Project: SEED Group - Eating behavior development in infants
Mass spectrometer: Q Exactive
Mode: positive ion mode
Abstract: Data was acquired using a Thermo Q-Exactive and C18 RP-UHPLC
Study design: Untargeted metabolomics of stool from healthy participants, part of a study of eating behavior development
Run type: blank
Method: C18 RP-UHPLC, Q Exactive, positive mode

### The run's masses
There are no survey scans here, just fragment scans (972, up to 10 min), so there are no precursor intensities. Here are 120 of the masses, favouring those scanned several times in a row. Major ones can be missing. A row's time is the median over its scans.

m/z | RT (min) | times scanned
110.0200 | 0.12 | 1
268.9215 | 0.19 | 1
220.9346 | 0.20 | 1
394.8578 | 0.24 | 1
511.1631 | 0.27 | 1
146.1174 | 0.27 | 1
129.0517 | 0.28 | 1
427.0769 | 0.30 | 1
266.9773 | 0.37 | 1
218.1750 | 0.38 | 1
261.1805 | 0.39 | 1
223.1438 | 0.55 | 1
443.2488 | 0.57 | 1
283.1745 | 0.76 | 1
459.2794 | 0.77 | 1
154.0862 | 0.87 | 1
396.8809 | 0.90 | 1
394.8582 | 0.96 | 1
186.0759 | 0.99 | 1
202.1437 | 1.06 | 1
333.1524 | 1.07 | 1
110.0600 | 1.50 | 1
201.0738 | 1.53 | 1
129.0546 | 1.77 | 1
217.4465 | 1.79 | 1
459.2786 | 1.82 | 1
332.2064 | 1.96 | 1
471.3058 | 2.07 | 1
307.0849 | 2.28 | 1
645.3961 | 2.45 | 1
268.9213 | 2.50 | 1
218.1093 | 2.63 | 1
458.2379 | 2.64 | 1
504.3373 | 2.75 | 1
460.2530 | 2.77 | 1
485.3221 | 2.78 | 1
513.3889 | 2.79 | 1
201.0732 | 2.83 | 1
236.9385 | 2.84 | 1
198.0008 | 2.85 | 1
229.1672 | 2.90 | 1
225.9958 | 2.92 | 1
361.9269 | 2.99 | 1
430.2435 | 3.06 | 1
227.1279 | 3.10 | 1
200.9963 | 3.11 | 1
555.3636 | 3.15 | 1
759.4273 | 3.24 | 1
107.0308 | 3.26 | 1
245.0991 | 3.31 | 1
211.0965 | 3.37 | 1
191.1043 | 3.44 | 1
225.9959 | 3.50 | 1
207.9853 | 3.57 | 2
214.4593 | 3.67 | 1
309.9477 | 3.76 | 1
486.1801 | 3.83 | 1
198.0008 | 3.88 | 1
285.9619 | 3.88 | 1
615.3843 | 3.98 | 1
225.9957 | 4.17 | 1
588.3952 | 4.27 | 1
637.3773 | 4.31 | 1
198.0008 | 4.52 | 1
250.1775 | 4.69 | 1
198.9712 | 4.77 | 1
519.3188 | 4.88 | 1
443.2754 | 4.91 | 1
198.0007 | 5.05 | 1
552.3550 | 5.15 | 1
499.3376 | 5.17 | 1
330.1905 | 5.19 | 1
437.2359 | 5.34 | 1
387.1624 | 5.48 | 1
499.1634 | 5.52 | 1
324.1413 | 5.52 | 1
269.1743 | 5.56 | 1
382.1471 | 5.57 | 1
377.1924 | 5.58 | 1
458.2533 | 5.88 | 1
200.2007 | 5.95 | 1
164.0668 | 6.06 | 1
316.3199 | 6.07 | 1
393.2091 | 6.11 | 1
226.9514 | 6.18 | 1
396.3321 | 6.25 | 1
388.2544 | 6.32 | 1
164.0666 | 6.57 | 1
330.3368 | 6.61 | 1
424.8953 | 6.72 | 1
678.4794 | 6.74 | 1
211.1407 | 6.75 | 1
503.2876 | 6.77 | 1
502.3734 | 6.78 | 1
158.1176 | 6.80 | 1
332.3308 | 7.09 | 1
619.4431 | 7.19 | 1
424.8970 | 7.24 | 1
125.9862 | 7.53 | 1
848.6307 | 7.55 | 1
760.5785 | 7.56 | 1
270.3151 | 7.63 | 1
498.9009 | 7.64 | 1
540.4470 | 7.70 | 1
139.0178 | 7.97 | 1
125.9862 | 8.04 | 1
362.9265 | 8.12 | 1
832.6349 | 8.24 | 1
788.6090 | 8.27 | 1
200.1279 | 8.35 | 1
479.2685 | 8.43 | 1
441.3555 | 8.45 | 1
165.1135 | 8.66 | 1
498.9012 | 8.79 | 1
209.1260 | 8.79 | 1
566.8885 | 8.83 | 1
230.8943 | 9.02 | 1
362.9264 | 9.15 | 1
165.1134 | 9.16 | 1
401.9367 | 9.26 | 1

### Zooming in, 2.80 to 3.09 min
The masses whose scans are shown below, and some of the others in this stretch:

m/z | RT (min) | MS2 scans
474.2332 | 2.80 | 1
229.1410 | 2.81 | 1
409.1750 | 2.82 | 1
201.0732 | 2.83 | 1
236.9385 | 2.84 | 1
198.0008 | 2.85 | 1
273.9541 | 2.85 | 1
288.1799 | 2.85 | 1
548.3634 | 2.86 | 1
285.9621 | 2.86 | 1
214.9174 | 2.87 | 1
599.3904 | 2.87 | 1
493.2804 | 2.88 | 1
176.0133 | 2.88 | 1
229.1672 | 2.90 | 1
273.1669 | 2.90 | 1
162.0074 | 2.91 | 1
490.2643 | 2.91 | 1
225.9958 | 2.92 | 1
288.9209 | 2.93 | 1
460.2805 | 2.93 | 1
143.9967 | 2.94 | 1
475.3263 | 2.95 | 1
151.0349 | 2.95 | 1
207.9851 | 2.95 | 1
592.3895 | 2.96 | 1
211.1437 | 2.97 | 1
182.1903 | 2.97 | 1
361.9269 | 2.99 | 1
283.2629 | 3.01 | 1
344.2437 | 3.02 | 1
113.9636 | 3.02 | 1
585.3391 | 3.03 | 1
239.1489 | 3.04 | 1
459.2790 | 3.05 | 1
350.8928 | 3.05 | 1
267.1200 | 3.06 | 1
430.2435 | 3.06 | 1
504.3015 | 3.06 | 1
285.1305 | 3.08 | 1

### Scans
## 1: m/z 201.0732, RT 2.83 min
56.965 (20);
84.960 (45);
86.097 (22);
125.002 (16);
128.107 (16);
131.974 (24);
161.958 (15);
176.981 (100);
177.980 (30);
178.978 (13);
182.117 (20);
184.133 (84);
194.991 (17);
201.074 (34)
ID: Unassigned.

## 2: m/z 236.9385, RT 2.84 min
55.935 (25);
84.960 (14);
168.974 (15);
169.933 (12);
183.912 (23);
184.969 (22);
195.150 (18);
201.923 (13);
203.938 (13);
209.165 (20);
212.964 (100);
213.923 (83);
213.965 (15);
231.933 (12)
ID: Reads as inorganic or metal-containing ion.

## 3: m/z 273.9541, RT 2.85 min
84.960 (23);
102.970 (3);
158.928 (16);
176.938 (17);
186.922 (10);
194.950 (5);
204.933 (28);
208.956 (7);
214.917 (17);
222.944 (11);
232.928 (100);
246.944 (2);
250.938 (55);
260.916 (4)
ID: Reads as inorganic or metal-containing ion.

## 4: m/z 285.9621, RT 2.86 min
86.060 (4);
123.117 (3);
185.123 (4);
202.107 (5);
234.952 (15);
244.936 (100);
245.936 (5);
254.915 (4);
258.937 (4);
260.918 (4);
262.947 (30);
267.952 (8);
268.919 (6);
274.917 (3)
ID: Reads as inorganic or metal-containing ion.

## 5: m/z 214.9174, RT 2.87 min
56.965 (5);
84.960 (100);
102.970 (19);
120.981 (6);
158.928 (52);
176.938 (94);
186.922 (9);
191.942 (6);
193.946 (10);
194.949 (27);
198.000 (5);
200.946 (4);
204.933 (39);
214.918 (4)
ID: Reads as inorganic or metal-containing ion.

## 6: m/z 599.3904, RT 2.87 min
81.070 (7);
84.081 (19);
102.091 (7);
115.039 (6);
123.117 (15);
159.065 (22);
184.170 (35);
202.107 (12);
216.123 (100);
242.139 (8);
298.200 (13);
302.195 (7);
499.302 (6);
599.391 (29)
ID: Tentative composition C31H55N2O9+.
Fragment ions:
81.070 C6H9+
84.081 C5H10N+
102.091 C5H12NO+
115.039 C5H7O3+
123.117 C9H15+
159.065 C7H11O4+
184.170 C11H22NO+
202.107 C9H16NO4+
216.123 C10H18NO4+
242.139 C12H20NO4+
298.200 C16H28NO4+
302.195 C15H28NO5+
499.302 C25H43N2O8+
599.391 C31H55N2O9+ precursor

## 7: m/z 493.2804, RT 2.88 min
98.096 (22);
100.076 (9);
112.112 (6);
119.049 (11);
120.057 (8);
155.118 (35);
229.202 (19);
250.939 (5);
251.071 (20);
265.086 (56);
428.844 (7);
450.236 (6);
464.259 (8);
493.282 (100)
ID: [M+H]+ of C28H36N4O4; a weak lead is O=C1C2c3cc(ccc3OC2c2ccc(O)cc2)C2CC(O)=NCCCN1CCCCNCCCN2 or something close to it. Likely class: 2-arylbenzofuran flavonoids.
Fragment ions:
98.096 C6H12N+
100.076 C5H10NO+
112.112 C7H14N+
119.049 C8H7O+
120.057 C8H8O+•
155.118 C8H15N2O+
229.202 C11H25N4O+
251.071 C16H11O3+
265.086 C17H13O3+
450.236 C26H32N3O4+
493.282 C28H37N4O4+ precursor
Candidates for C28H36N4O4 [M+H]+, with the chance of each:
O=C1C2c3cc(ccc3OC2c2ccc(O)cc2)C2CC(O)=NCCCN1CCCCNCCCN2 0.35
O=C1CC2NCCCNCCCCN(CCCN1)C(=O)C=Cc1ccc(O)c(c1)Oc1ccc2cc1 0.12
O=C1CC2NCCCNCCCCN(CCCN1)C(=O)C1c3c(cccc32)OC1c1ccc(O)cc1 0.11
O=C1CC2NCCCCNCCCN(CCCN1)C(=O)C1c3cc2ccc3OC1c1ccc(O)cc1 0.06
something else 0.36

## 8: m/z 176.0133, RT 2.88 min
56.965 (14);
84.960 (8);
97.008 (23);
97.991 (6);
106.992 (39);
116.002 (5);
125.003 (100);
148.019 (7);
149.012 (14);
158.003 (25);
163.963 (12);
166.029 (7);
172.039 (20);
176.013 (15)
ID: Likely calcium adduct ion: CaC6H6N3O+.

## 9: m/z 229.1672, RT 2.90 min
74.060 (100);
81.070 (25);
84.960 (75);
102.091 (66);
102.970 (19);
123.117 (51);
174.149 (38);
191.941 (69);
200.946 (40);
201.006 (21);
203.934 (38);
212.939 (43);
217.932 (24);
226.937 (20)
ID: Tentative composition C13H22N2Na+. Another ion of the same compound would help confirm this. Much of the strong signal is not assigned to this ion.

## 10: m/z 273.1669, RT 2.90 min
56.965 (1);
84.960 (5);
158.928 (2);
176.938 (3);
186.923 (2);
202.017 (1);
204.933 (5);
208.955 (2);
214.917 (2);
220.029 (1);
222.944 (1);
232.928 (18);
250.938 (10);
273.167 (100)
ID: Reads as inorganic or metal-containing ion.

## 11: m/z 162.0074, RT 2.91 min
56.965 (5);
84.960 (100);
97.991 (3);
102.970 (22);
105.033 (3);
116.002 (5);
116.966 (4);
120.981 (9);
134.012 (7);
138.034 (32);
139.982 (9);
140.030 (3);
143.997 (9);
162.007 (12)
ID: Reads as metal adduct ion.

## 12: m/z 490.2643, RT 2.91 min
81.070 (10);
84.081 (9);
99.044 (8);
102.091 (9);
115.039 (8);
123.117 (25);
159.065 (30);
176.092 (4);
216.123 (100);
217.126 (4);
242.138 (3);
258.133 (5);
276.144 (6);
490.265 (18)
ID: Tentative formulas, best first: C23H40NO10+ 0.84. If C23H40NO10+: assigned ions: 276.144 C12H22NO6+, 258.133 C12H20NO5+, 216.123 C10H18NO4+, 176.092 C7H14NO4+, 159.065 C7H11O4+, 123.117 C9H15+, 115.039 C5H7O3+, 99.044 C5H7O2+, 81.070 C6H9+.

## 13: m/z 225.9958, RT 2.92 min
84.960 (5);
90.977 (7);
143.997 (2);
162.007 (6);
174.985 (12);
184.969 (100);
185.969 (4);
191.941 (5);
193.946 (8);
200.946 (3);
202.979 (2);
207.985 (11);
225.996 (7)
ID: Reads as inorganic or metal-containing ion.

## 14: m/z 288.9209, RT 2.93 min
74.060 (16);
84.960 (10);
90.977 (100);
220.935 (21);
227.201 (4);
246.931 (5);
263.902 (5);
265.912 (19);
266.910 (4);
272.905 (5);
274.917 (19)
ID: Reads as inorganic or metal-containing ion.

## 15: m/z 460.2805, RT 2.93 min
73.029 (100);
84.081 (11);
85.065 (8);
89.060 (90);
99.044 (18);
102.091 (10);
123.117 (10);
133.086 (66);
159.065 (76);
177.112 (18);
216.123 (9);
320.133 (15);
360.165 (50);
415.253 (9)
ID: Small ions: 123.117 C9H15+, 102.091 C5H12NO+, 89.060 C4H9O2+, 85.065 C5H9O+, 84.081 C5H10N+, 73.029 C3H5O2+. Often a marker: 89.060 (polyethylene glycol unit); isomers are possible. Tentative formulas, best first: C25H38N3O5+ 0.24.

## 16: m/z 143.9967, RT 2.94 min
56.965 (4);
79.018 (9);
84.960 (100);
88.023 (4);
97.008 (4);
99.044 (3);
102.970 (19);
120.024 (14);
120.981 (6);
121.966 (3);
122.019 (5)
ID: Reads as inorganic or metal-containing ion.

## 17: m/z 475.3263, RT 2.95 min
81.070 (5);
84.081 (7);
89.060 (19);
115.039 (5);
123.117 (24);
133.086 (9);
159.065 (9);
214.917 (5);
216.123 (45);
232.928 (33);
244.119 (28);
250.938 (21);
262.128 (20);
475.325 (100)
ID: Small ions: 133.086 C6H13O3+, 123.117 C9H15+, 115.039 C5H7O3+, 89.060 C4H9O2+, 84.081 C5H10N+, 81.070 C6H9+. Often a marker: 133.086 (polyethylene glycol unit), 89.060 (polyethylene glycol unit); isomers are possible.

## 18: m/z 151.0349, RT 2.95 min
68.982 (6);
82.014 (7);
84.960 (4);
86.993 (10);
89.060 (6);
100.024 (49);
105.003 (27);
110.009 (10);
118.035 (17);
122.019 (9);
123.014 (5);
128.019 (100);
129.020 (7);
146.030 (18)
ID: Likely magnesium adduct ion: MgC5H7N2O2+. This scan alone may not settle the call.

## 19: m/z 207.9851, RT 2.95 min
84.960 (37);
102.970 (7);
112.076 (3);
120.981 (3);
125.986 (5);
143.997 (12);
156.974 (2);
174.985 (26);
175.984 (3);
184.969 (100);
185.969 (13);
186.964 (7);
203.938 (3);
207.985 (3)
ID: Reads as inorganic or metal-containing ion.

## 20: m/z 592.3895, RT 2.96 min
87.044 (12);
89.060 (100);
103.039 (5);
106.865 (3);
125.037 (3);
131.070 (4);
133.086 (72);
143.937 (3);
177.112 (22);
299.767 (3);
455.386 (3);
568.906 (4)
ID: Ion C26H58NO13+, likely [M+NH4]+ of C26H54O13; structure open. Likely class: Organooxygen compounds.
Fragment ions:
87.044 C4H7O2+
89.060 C4H9O2+
103.039 C4H7O3+
133.086 C6H13O3+
177.112 C8H17O4+
Candidates for C26H54O13 [M+NH4]+, with the chance of each:
CCOCCOCCOCCOCCOCCOCCOCCOCCOCCOCCOCCOCCO 0.43
OCCOCCOCCOCCOCCOCCCCOCCOCCOCCOCCOCCOCCO 0.05
something else 0.52

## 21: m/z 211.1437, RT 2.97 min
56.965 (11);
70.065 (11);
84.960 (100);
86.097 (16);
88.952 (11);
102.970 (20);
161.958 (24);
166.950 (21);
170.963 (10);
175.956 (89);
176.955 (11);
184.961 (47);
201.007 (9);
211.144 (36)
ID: Tentative composition C11H19N2O2+. Another ion of the same compound would help confirm this. Much of the strong signal is not assigned to this ion.

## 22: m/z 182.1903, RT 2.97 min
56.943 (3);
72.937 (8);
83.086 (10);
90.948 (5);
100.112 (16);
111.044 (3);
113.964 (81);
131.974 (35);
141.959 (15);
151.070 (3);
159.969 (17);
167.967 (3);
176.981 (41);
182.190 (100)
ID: Tentative composition C12H24N+. Much of the strong signal is not assigned to this ion.

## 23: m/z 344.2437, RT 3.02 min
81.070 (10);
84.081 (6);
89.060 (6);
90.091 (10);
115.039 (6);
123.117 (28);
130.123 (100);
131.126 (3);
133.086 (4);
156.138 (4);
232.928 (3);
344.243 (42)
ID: Ion C18H34NO5+, likely [M+H]+ of C18H33NO5; structure open.
Fragment ions:
81.070 C6H9+
84.081 C5H10N+
90.091 C4H12NO+
115.039 C5H7O3+
123.117 C9H15+
130.123 C7H16NO+
156.138 C9H18NO+
344.243 C18H34NO5+ precursor

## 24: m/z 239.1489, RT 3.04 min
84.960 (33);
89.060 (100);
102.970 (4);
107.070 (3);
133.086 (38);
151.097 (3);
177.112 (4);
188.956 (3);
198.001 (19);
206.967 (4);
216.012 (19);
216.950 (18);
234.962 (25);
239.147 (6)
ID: [M+H]+ of C10H22O6, probably pentaethylene glycol, OCCOCCOCCOCCOCCO. Likely class: Organooxygen compounds.
Fragment ions:
89.060 C4H9O2+ from *CCOCCO
133.086 C6H13O3+ from *CCOCCOCCO
239.147 C10H23O6+ precursor
Candidates for C10H22O6 [M+H]+, with the chance of each:
pentaethylene glycol, OCCOCCOCCOCCOCCO 0.87
something else 0.13

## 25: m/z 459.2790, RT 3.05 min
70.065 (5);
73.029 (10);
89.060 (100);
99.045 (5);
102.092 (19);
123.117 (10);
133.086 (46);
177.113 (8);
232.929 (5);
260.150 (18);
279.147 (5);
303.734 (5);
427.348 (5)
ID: [M+H]+ of C20H42O11, probably decaethylene glycol, OCCOCCOCCOCCOCCOCCOCCOCCOCCOCCO. This scan alone may not settle the call.
Fragment ions:
73.029 C3H5O2+
89.060 C4H9O2+ from *CCOCCO
123.117 C9H15+
133.086 C6H13O3+ from *CCOCCOCCO
Candidates for C20H42O11 [M+H]+, with the chance of each:
decaethylene glycol, OCCOCCOCCOCCOCCOCCOCCOCCOCCOCCO 0.77
COC(COCCOCCOCCOCCOCCOCCOCCOCCO)OC 0.03
something else 0.20

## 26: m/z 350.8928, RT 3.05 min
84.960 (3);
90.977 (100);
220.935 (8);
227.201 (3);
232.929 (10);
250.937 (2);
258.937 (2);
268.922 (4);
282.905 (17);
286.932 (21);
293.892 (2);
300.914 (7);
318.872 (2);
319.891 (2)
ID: Reads as inorganic or metal-containing ion.

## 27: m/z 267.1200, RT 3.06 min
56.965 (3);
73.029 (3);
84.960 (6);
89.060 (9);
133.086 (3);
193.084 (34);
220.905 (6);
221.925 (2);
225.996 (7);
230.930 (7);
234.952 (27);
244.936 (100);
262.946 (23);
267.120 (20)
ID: Tentative composition C12H20NaO5+. Another ion of the same compound would help confirm this. Much of the strong signal is not assigned to this ion.

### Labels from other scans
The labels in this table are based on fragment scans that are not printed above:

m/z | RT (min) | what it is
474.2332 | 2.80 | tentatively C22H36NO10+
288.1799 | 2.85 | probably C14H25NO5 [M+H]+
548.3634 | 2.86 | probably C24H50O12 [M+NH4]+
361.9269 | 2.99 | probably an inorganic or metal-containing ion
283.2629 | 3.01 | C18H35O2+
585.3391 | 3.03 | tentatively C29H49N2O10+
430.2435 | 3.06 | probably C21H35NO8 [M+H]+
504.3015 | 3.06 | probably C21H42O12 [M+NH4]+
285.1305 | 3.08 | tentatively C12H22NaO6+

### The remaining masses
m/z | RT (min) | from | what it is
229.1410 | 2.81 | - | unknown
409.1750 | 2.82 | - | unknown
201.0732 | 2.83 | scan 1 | unknown
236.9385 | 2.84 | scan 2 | probably an inorganic or metal-containing ion
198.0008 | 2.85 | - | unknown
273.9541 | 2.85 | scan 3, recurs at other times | probably an inorganic or metal-containing ion (perhaps background, or a peak's tail)
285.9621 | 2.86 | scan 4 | probably an inorganic or metal-containing ion
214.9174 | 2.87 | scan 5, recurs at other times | probably an inorganic or metal-containing ion (perhaps background, or a peak's tail)
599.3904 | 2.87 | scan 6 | tentatively C31H55N2O9+
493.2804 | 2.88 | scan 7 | tentatively O=C1C2c3cc(ccc3OC2c2ccc(O)cc2)C2CC(O)=NCCCN1CCCCNCCCN2 or an isomer, C28H36N4O4 [M+H]+
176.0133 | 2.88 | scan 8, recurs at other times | probably a calcium adduct ion (perhaps background, or a peak's tail)
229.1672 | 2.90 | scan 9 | tentatively C13H22N2Na+ (the spectrum may be mixed)
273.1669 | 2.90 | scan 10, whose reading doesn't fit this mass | unknown
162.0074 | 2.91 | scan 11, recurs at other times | probably a metal adduct ion (perhaps background, or a peak's tail)
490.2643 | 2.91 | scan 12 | unknown
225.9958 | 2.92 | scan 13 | probably an inorganic or metal-containing ion
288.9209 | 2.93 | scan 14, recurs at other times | probably an inorganic or metal-containing ion (perhaps background, or a peak's tail)
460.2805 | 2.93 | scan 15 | unknown
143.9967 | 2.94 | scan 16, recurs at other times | probably an inorganic or metal-containing ion (perhaps background, or a peak's tail)
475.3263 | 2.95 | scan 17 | unknown
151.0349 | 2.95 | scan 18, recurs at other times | probably a magnesium adduct ion (perhaps background, or a peak's tail)
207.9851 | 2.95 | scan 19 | probably an inorganic or metal-containing ion
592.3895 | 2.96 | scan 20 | probably C26H54O13 [M+NH4]+
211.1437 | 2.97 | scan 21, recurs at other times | tentatively C11H19N2O2+ (the spectrum may be mixed) (perhaps background, or a peak's tail)
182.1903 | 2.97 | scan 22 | tentatively C12H24N+ (the spectrum may be mixed)
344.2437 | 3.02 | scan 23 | probably C18H33NO5 [M+H]+
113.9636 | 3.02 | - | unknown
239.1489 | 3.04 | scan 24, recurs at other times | likely pentaethylene glycol, C10H22O6 [M+H]+, usually a lab contaminant (perhaps background, or a peak's tail)
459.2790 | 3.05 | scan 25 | likely decaethylene glycol, C20H42O11 [M+H]+, usually a lab contaminant
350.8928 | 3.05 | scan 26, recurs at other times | probably an inorganic or metal-containing ion (perhaps background, or a peak's tail)
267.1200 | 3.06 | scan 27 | tentatively C12H20NaO5+ (the spectrum may be mixed)